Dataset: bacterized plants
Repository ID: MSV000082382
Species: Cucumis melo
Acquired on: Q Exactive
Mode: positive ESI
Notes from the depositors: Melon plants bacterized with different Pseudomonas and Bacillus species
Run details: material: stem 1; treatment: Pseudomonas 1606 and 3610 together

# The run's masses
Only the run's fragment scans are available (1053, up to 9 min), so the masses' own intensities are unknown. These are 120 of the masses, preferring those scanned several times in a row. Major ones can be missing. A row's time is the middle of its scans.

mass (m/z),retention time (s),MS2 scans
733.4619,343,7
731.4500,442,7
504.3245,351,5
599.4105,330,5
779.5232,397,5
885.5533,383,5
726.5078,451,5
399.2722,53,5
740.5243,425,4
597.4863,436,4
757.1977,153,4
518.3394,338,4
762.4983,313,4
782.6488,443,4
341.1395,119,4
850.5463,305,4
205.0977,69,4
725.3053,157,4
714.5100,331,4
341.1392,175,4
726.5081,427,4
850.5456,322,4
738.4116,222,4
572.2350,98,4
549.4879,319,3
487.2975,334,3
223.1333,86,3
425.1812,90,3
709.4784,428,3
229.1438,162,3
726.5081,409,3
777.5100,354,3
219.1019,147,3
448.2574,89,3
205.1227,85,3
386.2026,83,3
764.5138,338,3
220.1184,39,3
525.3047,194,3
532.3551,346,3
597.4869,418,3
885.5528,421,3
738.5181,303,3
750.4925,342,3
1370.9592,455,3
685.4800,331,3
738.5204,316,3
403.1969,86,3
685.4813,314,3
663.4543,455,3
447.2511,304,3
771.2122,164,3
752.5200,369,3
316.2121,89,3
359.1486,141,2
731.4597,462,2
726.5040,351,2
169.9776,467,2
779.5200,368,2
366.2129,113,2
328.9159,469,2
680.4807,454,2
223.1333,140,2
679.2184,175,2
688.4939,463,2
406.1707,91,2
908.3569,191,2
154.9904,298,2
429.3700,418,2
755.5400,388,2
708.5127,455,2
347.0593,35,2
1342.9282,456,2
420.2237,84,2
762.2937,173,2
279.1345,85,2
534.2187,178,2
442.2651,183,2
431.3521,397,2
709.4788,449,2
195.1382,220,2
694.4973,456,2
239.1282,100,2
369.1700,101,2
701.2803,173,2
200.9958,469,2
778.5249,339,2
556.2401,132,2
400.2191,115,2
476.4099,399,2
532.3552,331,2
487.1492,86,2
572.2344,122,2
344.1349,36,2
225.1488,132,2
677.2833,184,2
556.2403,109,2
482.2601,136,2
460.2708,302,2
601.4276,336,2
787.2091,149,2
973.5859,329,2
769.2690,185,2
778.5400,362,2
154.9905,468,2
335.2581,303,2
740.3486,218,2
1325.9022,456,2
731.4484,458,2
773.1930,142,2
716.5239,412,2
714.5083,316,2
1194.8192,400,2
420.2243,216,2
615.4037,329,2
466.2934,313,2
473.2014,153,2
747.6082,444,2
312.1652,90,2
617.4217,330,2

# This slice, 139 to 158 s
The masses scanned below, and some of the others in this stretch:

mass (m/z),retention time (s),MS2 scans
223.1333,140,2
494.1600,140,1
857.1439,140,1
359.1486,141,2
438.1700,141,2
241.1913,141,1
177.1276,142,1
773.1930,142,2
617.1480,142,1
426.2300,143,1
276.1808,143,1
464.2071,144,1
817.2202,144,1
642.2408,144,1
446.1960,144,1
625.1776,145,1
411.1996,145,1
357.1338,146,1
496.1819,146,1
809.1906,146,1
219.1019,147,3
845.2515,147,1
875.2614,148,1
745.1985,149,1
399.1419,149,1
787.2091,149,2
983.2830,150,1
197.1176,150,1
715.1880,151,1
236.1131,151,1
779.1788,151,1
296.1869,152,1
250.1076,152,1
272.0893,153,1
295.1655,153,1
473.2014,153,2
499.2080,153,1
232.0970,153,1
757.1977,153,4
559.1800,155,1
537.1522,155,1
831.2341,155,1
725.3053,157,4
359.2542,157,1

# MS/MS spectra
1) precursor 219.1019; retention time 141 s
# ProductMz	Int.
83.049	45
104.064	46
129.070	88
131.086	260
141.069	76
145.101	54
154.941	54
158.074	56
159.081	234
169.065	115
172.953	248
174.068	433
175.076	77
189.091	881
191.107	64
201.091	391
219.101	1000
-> Composition C13H15O3+; not identified further. Confidence 1.00.
Peak formulas, by exact mass: 83.049 C5H7O+ (C8H8O2 lost); 129.070 C10H9+ (C3H6O3 lost); 131.086 C10H11+ (C3H4O3 lost); 141.069 C11H9+ (C2H6O3 lost); 145.101 C11H13+ (C2H2O3 lost); 159.081 C11H11O+ (C2H4O2 lost); 169.065 C12H9O+; 174.068 C11H10O2+•; 175.076 C11H11O2+ (C2H4O lost); 189.091 C12H13O2+ (CH2O lost); 191.107 C12H15O2+ (CO lost); 201.091 C13H13O2+ (H2O lost); 219.101 C13H15O3+ precursor

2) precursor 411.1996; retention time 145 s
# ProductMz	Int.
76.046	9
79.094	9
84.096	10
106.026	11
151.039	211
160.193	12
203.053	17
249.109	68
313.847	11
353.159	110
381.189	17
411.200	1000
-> Ion formula probably C19H32NaO8+. Confidence 0.77.
Peak formulas, by exact mass: 151.039 C8H7O3+; 203.053 C6H12NaO6+; 249.109 C12H18NaO4+ (C7H14O4 lost); 381.189 C18H30NaO7+ (CH2O lost); 411.200 C19H32NaO8+ precursor

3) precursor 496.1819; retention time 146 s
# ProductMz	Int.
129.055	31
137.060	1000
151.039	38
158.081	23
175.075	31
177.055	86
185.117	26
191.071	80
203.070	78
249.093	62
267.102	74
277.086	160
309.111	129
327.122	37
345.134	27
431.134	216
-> Ion formula probably C23H30NO11+. This scan alone may not settle the call. Confidence 0.84.
Peak formulas, by exact mass: 137.060 C8H9O2+; 177.055 C10H9O3+; 191.071 C11H11O3+; 203.070 C12H11O3+; 267.102 C17H15O3+; 431.134 C22H23O9+

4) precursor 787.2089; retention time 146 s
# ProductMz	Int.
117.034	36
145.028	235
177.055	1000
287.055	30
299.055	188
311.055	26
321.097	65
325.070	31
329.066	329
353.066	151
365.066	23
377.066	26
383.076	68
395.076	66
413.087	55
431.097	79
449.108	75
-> COc1cc(C=CC(=O)OCC2OC(OC3C(c4c(O)cc5oc(-c6ccc(O)c(O)c6)cc(=O)c5c4O)OC(CO)C(O)C3O)C(O)C(O)C2O)ccc1O or a close isomer (C37H38O19, [M+H]+). Confidence 0.99.
Peak formulas, by exact mass: 145.028 C9H5O2+; 177.055 C10H9O3+; 299.055 C16H11O6+; 321.097 C16H17O7+; 329.066 C17H13O7+; 353.066 C19H13O7+; 383.076 C20H15O8+; 395.076 C21H15O8+; 413.087 C21H17O9+; 431.097 C21H19O10+; 449.108 C21H21O11+
Structure candidates for C37H38O19 [M+H]+, most likely first: COc1cc(C=CC(=O)OCC2OC(OC3C(c4c(O)cc5oc(-c6ccc(O)c(O)c6)cc(=O)c5c4O)OC(CO)C(O)C3O)C(O)C(O)C2O)ccc1O, p=0.19; 7-O-(6-feruoylglucosyl)isoorientin, COc1cc(C=CC(=O)OCC2OC(Oc3cc4oc(-c5ccc(O)c(O)c5)cc(=O)c4c(O)c3C3OC(CO)C(O)C(O)C3O)C(O)C(O)C2O)ccc1O, p=0.08; none of these, p=0.73

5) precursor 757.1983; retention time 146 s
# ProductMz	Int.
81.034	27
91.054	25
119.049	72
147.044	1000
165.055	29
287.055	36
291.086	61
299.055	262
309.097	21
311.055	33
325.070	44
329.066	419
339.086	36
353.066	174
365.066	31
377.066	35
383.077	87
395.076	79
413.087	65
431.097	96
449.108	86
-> Isoorientin 2''-[p-coumaroyl-(->6)-glucoside], O=C(C=Cc1ccc(O)cc1)OCC1OC(OC2C(c3c(O)cc4oc(-c5ccc(O)c(O)c5)cc(=O)c4c3O)OC(CO)C(O)C2O)C(O)C(O)C1O or a close isomer (C36H36O18, [M+H]+). Confidence 0.99. Likely class: Flavonoids.
Peak formulas, by exact mass: 119.049 C8H7O+; 147.044 C9H7O2+; 291.086 C15H15O6+; 299.055 C16H11O6+; 325.070 C18H13O6+; 329.066 C17H13O7+; 353.066 C19H13O7+; 383.077 C20H15O8+; 395.076 C21H15O8+; 413.087 C21H17O9+; 431.097 C21H19O10+; 449.108 C21H21O11+
Structure candidates for C36H36O18 [M+H]+, most likely first: Isoorientin 2''-[p-coumaroyl-(->6)-glucoside], O=C(C=Cc1ccc(O)cc1)OCC1OC(OC2C(c3c(O)cc4oc(-c5ccc(O)c(O)c5)cc(=O)c4c3O)OC(CO)C(O)C2O)C(O)C(O)C1O, p=0.10; O=C(C=Cc1ccc(O)cc1)OCC1OC(Oc2cc3oc(-c4ccc(O)c(O)c4)cc(=O)c3c(O)c2C2OC(CO)C(O)C(O)C2O)C(O)C(O)C1O (in silico), p=0.07; none of these, p=0.83

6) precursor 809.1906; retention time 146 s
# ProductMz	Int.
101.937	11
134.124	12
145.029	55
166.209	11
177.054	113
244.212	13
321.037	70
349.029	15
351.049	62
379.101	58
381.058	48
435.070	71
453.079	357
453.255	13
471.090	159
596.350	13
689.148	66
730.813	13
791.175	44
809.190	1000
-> Appears at about the same time as scan 4, and the two masses fit one molecule, C37H38O19, as [M+H]+ there and [M+Na]+ here. COc1cc(C=CC(=O)OCC2OC(OC3C(c4c(O)cc5oc(-c6ccc(O)c(O)c6)cc(=O)c5c4O)OC(CO)C(O)C3O)C(O)C(O)C2O)ccc1O or a close isomer (C37H38O19, [M+Na]+). Confidence 0.97.
Peak formulas, by exact mass: 145.029 C9H5O2+; 177.054 C10H9O3+; 321.037 C16H10NaO6+; 351.049 C17H12NaO7+; 379.101 C16H20NaO9+; 381.058 C18H14NaO8+; 453.079 C21H18NaO10+; 471.090 C21H20NaO11+; 809.190 C37H38NaO19+ precursor
Structure candidates for C37H38O19 [M+Na]+, most likely first: COc1cc(C=CC(=O)OCC2OC(OC3C(c4c(O)cc5oc(-c6ccc(O)c(O)c6)cc(=O)c5c4O)OC(CO)C(O)C3O)C(O)C(O)C2O)ccc1O, p=0.24; none of these, p=0.76

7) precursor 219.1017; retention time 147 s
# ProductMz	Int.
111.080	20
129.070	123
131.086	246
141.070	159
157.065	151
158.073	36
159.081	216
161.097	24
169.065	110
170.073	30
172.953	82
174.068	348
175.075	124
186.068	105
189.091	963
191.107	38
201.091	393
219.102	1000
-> Composition C13H15O3+; not identified further. Confidence 1.00.
Peak formulas, by exact mass: 129.070 C10H9+ (C3H6O3 lost); 131.086 C10H11+ (C3H4O3 lost); 141.070 C11H9+ (C2H6O3 lost); 157.065 C11H9O+ (C2H6O2 lost); 159.081 C11H11O+ (C2H4O2 lost); 169.065 C12H9O+; 174.068 C11H10O2+•; 175.075 C11H11O2+ (C2H4O lost); 186.068 C12H10O2+•; 189.091 C12H13O2+ (CH2O lost); 201.091 C13H13O2+ (H2O lost); 219.102 C13H15O3+ precursor

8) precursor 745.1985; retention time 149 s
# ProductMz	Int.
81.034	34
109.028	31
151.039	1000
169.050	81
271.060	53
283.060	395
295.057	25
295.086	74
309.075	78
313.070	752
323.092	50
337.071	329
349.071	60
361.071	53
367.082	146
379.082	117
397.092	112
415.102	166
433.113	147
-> Likely formula C35H36O18 ([M+H]+, ion C35H37O18+). Confidence 0.99.
Peak formulas, by exact mass: 151.039 C8H7O3+; 169.050 C8H9O4+; 271.060 C15H11O5+; 283.060 C16H11O5+; 309.075 C18H13O5+; 313.070 C17H13O6+; 323.092 C19H15O5+; 337.071 C19H13O6+; 349.071 C20H13O6+; 361.071 C21H13O6+; 367.082 C20H15O7+; 379.082 C21H15O7+; 397.092 C21H17O8+; 415.102 C21H19O9+; 433.113 C21H21O10+
Structure candidates for C35H36O18 [M+H]+, most likely first: COc1cc(C(=O)OCC2OC(OC3C(c4c(O)cc5oc(-c6ccc(O)cc6)cc(=O)c5c4O)OC(CO)C(O)C3O)C(O)C(O)C2O)ccc1O (in silico), p=0.10; none of these, p=0.90

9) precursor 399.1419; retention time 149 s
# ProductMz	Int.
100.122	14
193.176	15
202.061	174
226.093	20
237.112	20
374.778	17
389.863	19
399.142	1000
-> Ion formula probably C20H24NaO7+. Confidence 0.71.
Peak formulas, by exact mass: 202.061 C10H11NaO3+•; 237.112 C13H17O4+ (C7H7NaO3 lost); 399.142 C20H24NaO7+ precursor
Structure candidates for C20H24O7 [M+Na]+, most likely first: COc1cc(C(O)C(CO)Oc2ccc(C=CCO)cc2OC)ccc1O, p=0.06; CC=Cc1cc(O)c(OC(C)C(O)c2cc(O)c(O)c(OC)c2)c(OC)c1 (in silico), p=0.04; none of these, p=0.90

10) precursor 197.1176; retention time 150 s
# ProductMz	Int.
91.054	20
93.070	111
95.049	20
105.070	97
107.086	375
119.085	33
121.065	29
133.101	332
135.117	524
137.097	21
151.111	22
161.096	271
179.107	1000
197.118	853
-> [M+H]+ of Loliolide (C11H16O3); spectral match. CC1(C)CC(O)CC2(C)OC(=O)C=C12.
Peak formulas, by exact mass: 91.054 C7H7+ (C4H10O3 lost); 93.070 C7H9+ (C4H8O3 lost); 95.049 C6H7O+ (C5H10O2 lost); 105.070 C8H9+ (C3H8O3 lost); 107.086 C8H11+ (C3H6O3 lost); 119.085 C9H11+ (C2H6O3 lost); 121.065 C8H9O+ (C3H8O2 lost); 133.101 C10H13+ (CH2O2 + H2O lost); 135.117 C10H15+ (CH2O3 lost); 137.097 C9H13O+ (C2H4O2 lost); 151.111 C10H15O+ (CH2O2 lost); 161.096 C11H13O+ (2 H2O lost); 179.107 C11H15O2+ (H2O lost); 197.118 C11H17O3+ precursor

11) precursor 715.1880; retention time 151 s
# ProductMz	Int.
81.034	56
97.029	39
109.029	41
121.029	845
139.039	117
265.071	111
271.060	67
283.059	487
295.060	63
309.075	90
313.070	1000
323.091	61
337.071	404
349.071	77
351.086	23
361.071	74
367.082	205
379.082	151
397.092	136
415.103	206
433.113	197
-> Likely formula C34H34O17 ([M+H]+, ion C34H35O17+). Confidence 0.99. Likely class: Flavonoids.
Peak formulas, by exact mass: 81.034 C5H5O+; 109.029 C6H5O2+; 121.029 C7H5O2+; 139.039 C7H7O3+; 265.071 C13H13O6+; 271.060 C15H11O5+; 283.059 C16H11O5+; 295.060 C17H11O5+; 309.075 C18H13O5+; 313.070 C17H13O6+; 323.091 C19H15O5+; 337.071 C19H13O6+; 349.071 C20H13O6+; 361.071 C21H13O6+; 367.082 C20H15O7+; 379.082 C21H15O7+; 397.092 C21H17O8+; 415.103 C21H19O9+; 433.113 C21H21O10+
Structure candidates for C34H34O17 [M+H]+, most likely first: O=C(OCC1OC(OC2C(c3c(O)cc4oc(-c5ccc(O)cc5)cc(=O)c4c3O)OC(CO)C(O)C2O)C(O)C(O)C1O)c1ccc(O)cc1 (in silico), p=0.15; O=C(OCC1OC(Oc2cc3oc(-c4ccc(O)cc4)cc(=O)c3c(O)c2C2OC(CO)C(O)C(O)C2O)C(O)C(O)C1O)c1ccc(O)cc1 (in silico), p=0.06; none of these, p=0.79

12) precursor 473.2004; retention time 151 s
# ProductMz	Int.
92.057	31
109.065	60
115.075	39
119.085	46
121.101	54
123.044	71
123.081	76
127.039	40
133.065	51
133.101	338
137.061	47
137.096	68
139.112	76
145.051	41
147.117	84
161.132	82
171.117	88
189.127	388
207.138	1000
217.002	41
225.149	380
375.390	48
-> Likely formula C22H32O11 ([M+H]+, ion C22H33O11+). Confidence 0.94.
Peak formulas, by exact mass: 109.065 C7H9O+; 119.085 C9H11+; 121.101 C9H13+; 123.044 C7H7O2+; 123.081 C8H11O+; 133.065 C9H9O+; 133.101 C10H13+; 137.061 C8H9O2+; 137.096 C9H13O+; 139.112 C9H15O+; 147.117 C11H15+; 161.132 C12H17+; 171.117 C13H15+; 189.127 C13H17O+; 207.138 C13H19O2+; 225.149 C13H21O3+

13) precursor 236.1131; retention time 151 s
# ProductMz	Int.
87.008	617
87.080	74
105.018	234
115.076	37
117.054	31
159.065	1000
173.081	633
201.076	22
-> Likely formula C9H14O6 ([M+NH4]+, ion C9H18NO6+). Confidence 0.99.
Peak formulas, by exact mass: 87.008 C3H3O3+ (C6H15NO3 lost); 87.080 C5H11O+ (C4H7NO5 lost); 105.018 C3H5O4+ (C6H13NO2 lost); 159.065 C7H11O4+ (C2H7NO2 lost); 173.081 C8H13O4+ (CH5NO2 lost)

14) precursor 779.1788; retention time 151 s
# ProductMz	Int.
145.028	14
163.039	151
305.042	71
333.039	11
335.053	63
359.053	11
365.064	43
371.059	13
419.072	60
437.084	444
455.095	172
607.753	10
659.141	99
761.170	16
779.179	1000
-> Comes out with scan 5, and together they fit one molecule, C36H36O18, as [M+H]+ there and [M+Na]+ here. Without that clue: [M+Na]+ of C36H36O18; a weak lead is Isovitexin 7-O-(6'''-caffeoyl)-glucopyranoside, O=C(C=Cc1ccc(O)c(O)c1)OCC1OC(Oc2cc3oc(-c4ccc(O)cc4)cc(=O)c3c(O)c2C2OC(CO)C(O)C(O)C2O)C(O)C(O)C1O or something close to it. Confidence 0.53.
Peak formulas, by exact mass: 163.039 C9H7O3+; 305.042 C16H10NaO5+; 335.053 C17H12NaO6+; 365.064 C18H14NaO7+; 437.084 C21H18NaO9+; 455.095 C21H20NaO10+; 779.179 C36H36NaO18+ precursor
Structure candidates for C36H36O18 [M+Na]+, most likely first: Isovitexin 7-O-(6'''-caffeoyl)-glucopyranoside, O=C(C=Cc1ccc(O)c(O)c1)OCC1OC(Oc2cc3oc(-c4ccc(O)cc4)cc(=O)c3c(O)c2C2OC(CO)C(O)C(O)C2O)C(O)C(O)C1O, p=0.13; O=C(C=Cc1ccc(O)c(O)c1)OCC1OC(OC2C(c3c(O)cc4oc(-c5ccc(O)cc5)cc(=O)c4c3O)OC(CO)C(O)C2O)C(O)C(O)C1O, p=0.06; none of these, p=0.81

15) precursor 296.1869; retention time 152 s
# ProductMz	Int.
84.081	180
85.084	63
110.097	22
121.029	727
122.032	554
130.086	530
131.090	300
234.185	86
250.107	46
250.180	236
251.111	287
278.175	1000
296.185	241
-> Likely formula C16H25NO4 ([M+H]+, ion C16H26NO4+). Confidence 0.71.
Peak formulas, by exact mass: 84.081 C5H10N+; 121.029 C7H5O2+ (C9H21NO2 lost); 130.086 C6H12NO2+ (C10H14O2 lost); 234.185 C15H24NO+ (CH2O3 lost); 250.180 C15H24NO2+ (CH2O2 lost); 278.175 C16H24NO3+ (H2O lost); 296.185 C16H26NO4+ precursor
Structure candidates for C16H25NO4 [M+H]+, most likely first: CCCCCCCNC(Cc1ccc(O)c(O)c1)C(=O)O, p=0.15; CCCCCCCC1C(C(=O)O)=C(C)NC(C)=C1C(=O)O, p=0.08; CC(C)C1C(O)OC(=O)C1C1CCC2CN(C)C(=O)C21C, p=0.05; none of these, p=0.72

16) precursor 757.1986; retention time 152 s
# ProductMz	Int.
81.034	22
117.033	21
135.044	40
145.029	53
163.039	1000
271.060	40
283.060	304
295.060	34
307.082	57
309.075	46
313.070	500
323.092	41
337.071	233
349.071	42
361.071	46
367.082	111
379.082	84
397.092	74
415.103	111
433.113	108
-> [M+H]+ of C36H36O18; a weak lead is O=C(C=Cc1ccc(O)c(O)c1)OCC1OC(OC2C(c3c(O)cc4oc(-c5ccc(O)cc5)cc(=O)c4c3O)OC(CO)C(O)C2O)C(O)C(O)C1O or something close to it. Confidence 0.53.
Peak formulas, by exact mass: 135.044 C8H7O2+; 145.029 C9H5O2+; 163.039 C9H7O3+; 283.060 C16H11O5+; 307.082 C15H15O7+; 309.075 C18H13O5+; 313.070 C17H13O6+; 323.092 C19H15O5+; 337.071 C19H13O6+; 349.071 C20H13O6+; 361.071 C21H13O6+; 367.082 C20H15O7+; 379.082 C21H15O7+; 397.092 C21H17O8+; 415.103 C21H19O9+; 433.113 C21H21O10+
Structure candidates for C36H36O18 [M+H]+, most likely first: O=C(C=Cc1ccc(O)c(O)c1)OCC1OC(OC2C(c3c(O)cc4oc(-c5ccc(O)cc5)cc(=O)c4c3O)OC(CO)C(O)C2O)C(O)C(O)C1O, p=0.23; Isovitexin 7-O-(6'''-caffeoyl)-glucopyranoside, O=C(C=Cc1ccc(O)c(O)c1)OCC1OC(Oc2cc3oc(-c4ccc(O)cc4)cc(=O)c3c(O)c2C2OC(CO)C(O)C(O)C2O)C(O)C(O)C1O, p=0.08; none of these, p=0.69

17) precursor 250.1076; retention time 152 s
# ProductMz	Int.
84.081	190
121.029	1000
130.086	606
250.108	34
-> Likely formula C13H15NO4 ([M+H]+, ion C13H16NO4+). Confidence 0.98.
Peak formulas, by exact mass: 84.081 C5H10N+ (C8H6O4 lost); 121.029 C7H5O2+ (C6H11NO2 lost); 130.086 C6H12NO2+ (C7H4O2 lost); 250.108 C13H16NO4+ precursor
Structure candidates for C13H15NO4 [M+H]+, most likely first: 1-(4-hydroxybenzoyl)piperidine-2-carboxylic acid, O=C(O)C1CCCCN1C(=O)c1ccc(O)cc1, p=0.12; 1-(4-hydroxybenzoyl)-2-methylpyrrolidine-2-carboxylic acid, CC1(C(=O)O)CCCN1C(=O)c1ccc(O)cc1, p=0.05; none of these, p=0.83

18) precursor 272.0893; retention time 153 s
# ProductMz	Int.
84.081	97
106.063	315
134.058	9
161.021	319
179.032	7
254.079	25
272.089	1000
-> Appears at about the same time as scan 17, and the two masses fit one molecule, C13H15NO4, as [M+H]+ there and [M+Na]+ here. That would make the ion C13H15NNaO4+.
Peak formulas, by exact mass: 84.081 C5H10N+ (C8H5NaO4 lost); 106.063 C5H9NNa+ (C8H6O4 lost); 161.021 C7H6NaO3+ (C6H9NO lost); 254.079 C13H13NNaO3+ (H2O lost); 272.089 C13H15NNaO4+ precursor
Structure candidates for C13H15NO4 [M+Na]+, most likely first: 1-(3-hydroxybenzoyl)piperidine-2-carboxylic acid, O=C(O)C1CCCCN1C(=O)c1cccc(O)c1, p=0.17; none of these, p=0.83

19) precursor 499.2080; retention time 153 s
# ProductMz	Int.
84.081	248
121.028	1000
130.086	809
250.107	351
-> Comes out with scan 17, and together they fit one molecule, C13H15NO4, as [M+H]+ there and [2M+H]+ here. That would make the ion C26H31N2O8+.
Peak formulas, by exact mass: 84.081 C5H10N+; 121.028 C7H5O2+; 130.086 C6H12NO2+; 250.107 C13H16NO4+
Structure candidates for C13H15NO4 [2M+H]+, most likely first: 1-(4-hydroxybenzoyl)piperidine-2-carboxylic acid, O=C(O)C1CCCCN1C(=O)c1ccc(O)cc1, p=0.23; 1-[(4-hydroxybenzoyl)amino]cyclopentane-1-carboxylic acid, O=C(NC1(C(=O)O)CCCC1)c1ccc(O)cc1, p=0.08; 1-(4-hydroxybenzoyl)-2-methylpyrrolidine-2-carboxylic acid, CC1(C(=O)O)CCCN1C(=O)c1ccc(O)cc1, p=0.03; none of these, p=0.66

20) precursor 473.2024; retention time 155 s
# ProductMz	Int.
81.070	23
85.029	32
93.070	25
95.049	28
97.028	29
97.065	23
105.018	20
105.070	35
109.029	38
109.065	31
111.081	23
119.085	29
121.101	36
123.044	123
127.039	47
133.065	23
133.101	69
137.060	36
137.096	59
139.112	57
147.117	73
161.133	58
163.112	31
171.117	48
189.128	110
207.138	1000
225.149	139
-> Composition C22H33O11+; not identified further. Confidence 0.99.
Peak formulas, by exact mass: 123.044 C7H7O2+; 127.039 C6H7O3+; 133.101 C10H13+; 137.096 C9H13O+; 139.112 C9H15O+; 147.117 C11H15+; 161.133 C12H17+; 171.117 C13H15+; 189.128 C13H17O+; 207.138 C13H19O2+; 225.149 C13H21O3+

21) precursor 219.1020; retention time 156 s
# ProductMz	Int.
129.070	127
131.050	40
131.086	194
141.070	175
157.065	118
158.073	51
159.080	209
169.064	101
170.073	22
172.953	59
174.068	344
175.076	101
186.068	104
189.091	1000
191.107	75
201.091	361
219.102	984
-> Composition C13H15O3+; not identified further. Confidence 1.00.
Peak formulas, by exact mass: 129.070 C10H9+ (C3H6O3 lost); 131.050 C9H7O+ (C4H8O2 lost); 131.086 C10H11+ (C3H4O3 lost); 141.070 C11H9+ (C2H6O3 lost); 157.065 C11H9O+ (C2H6O2 lost); 159.080 C11H11O+ (C2H4O2 lost); 169.064 C12H9O+; 174.068 C11H10O2+•; 175.076 C11H11O2+ (C2H4O lost); 186.068 C12H10O2+•; 189.091 C12H13O2+ (CH2O lost); 191.107 C12H15O2+ (CO lost); 201.091 C13H13O2+ (H2O lost); 219.102 C13H15O3+ precursor

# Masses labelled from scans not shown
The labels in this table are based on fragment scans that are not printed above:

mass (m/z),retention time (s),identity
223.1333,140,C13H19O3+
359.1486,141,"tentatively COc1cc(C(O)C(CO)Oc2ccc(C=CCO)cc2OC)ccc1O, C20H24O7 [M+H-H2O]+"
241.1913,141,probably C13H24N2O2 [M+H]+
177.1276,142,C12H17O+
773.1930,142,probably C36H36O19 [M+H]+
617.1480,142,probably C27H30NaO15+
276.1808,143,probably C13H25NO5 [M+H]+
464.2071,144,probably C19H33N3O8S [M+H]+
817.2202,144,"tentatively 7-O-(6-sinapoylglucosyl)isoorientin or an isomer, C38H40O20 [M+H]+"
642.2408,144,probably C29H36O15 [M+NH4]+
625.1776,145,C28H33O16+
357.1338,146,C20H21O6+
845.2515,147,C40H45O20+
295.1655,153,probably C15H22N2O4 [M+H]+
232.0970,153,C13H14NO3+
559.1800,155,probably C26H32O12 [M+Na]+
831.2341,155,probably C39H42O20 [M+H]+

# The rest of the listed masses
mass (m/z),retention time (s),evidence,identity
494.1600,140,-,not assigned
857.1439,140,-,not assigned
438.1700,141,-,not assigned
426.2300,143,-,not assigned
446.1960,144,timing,probably [M+H-H2O]+ of the molecule that gives 464.2071 (C19H33N3O8S)
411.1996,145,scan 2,tentatively C19H32NaO8+
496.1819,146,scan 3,tentatively C23H30NO11+
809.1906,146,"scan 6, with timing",probably [M+Na]+ of the molecule that gives 787.2091 (C37H38O19)
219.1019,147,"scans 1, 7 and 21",C13H15O3+
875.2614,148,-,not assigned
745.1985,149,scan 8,probably C35H36O18 [M+H]+
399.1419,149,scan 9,tentatively C20H24NaO7+
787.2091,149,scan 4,"COc1cc(C=CC(=O)OCC2OC(OC3C(c4c(O)cc5oc(-c6ccc(O)c(O)c6)cc(=O)c5c4O)OC(CO)C(O)C3O)C(O)C(O)C2O)ccc1O or an isomer, C37H38O19 [M+H]+"
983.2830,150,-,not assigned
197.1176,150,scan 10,"putatively Loliolide, C11H16O3 [M+H]+"
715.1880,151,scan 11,probably C34H34O17 [M+H]+
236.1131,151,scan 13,probably C9H14O6 [M+NH4]+
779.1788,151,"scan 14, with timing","tentatively Isovitexin 7-O-(6'''-caffeoyl)-glucopyranoside or an isomer, C36H36O18 [M+Na]+, though it may just be [M+Na]+ of the molecule that gives 757.1977 (C36H36O18)"
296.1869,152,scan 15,probably C16H25NO4 [M+H]+
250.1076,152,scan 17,probably C13H15NO4 [M+H]+
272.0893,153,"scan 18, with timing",probably [M+Na]+ of the molecule that gives 250.1076 (C13H15NO4)
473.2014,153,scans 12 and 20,probably C22H32O11 [M+H]+
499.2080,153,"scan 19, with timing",probably [2M+H]+ of the molecule that gives 250.1076 (C13H15NO4)
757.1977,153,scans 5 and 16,"Isoorientin 2''-[p-coumaroyl-(->6)-glucoside] or an isomer, C36H36O18 [M+H]+"
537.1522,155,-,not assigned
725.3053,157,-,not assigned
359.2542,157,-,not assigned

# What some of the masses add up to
- At 144 s, 2 masses probably come from one molecule, C19H33N3O8S: 464.2071 [M+H]+ and 446.1960 [M+H-H2O]+.
- At 149 s, 2 masses probably come from one molecule, COc1cc(C=CC(=O)OCC2OC(OC3C(c4c(O)cc5oc(-c6ccc(O)c(O)c6)cc(=O)c5c4O)OC(CO)C(O)C3O)C(O)C(O)C2O)ccc1O or an isomer (C37H38O19): 787.2091 [M+H]+ and 809.1906 [M+Na]+.
- At 152 s, 3 masses probably come from one molecule, C13H15NO4: 250.1076 [M+H]+, 272.0893 [M+Na]+ and 499.2080 [2M+H]+.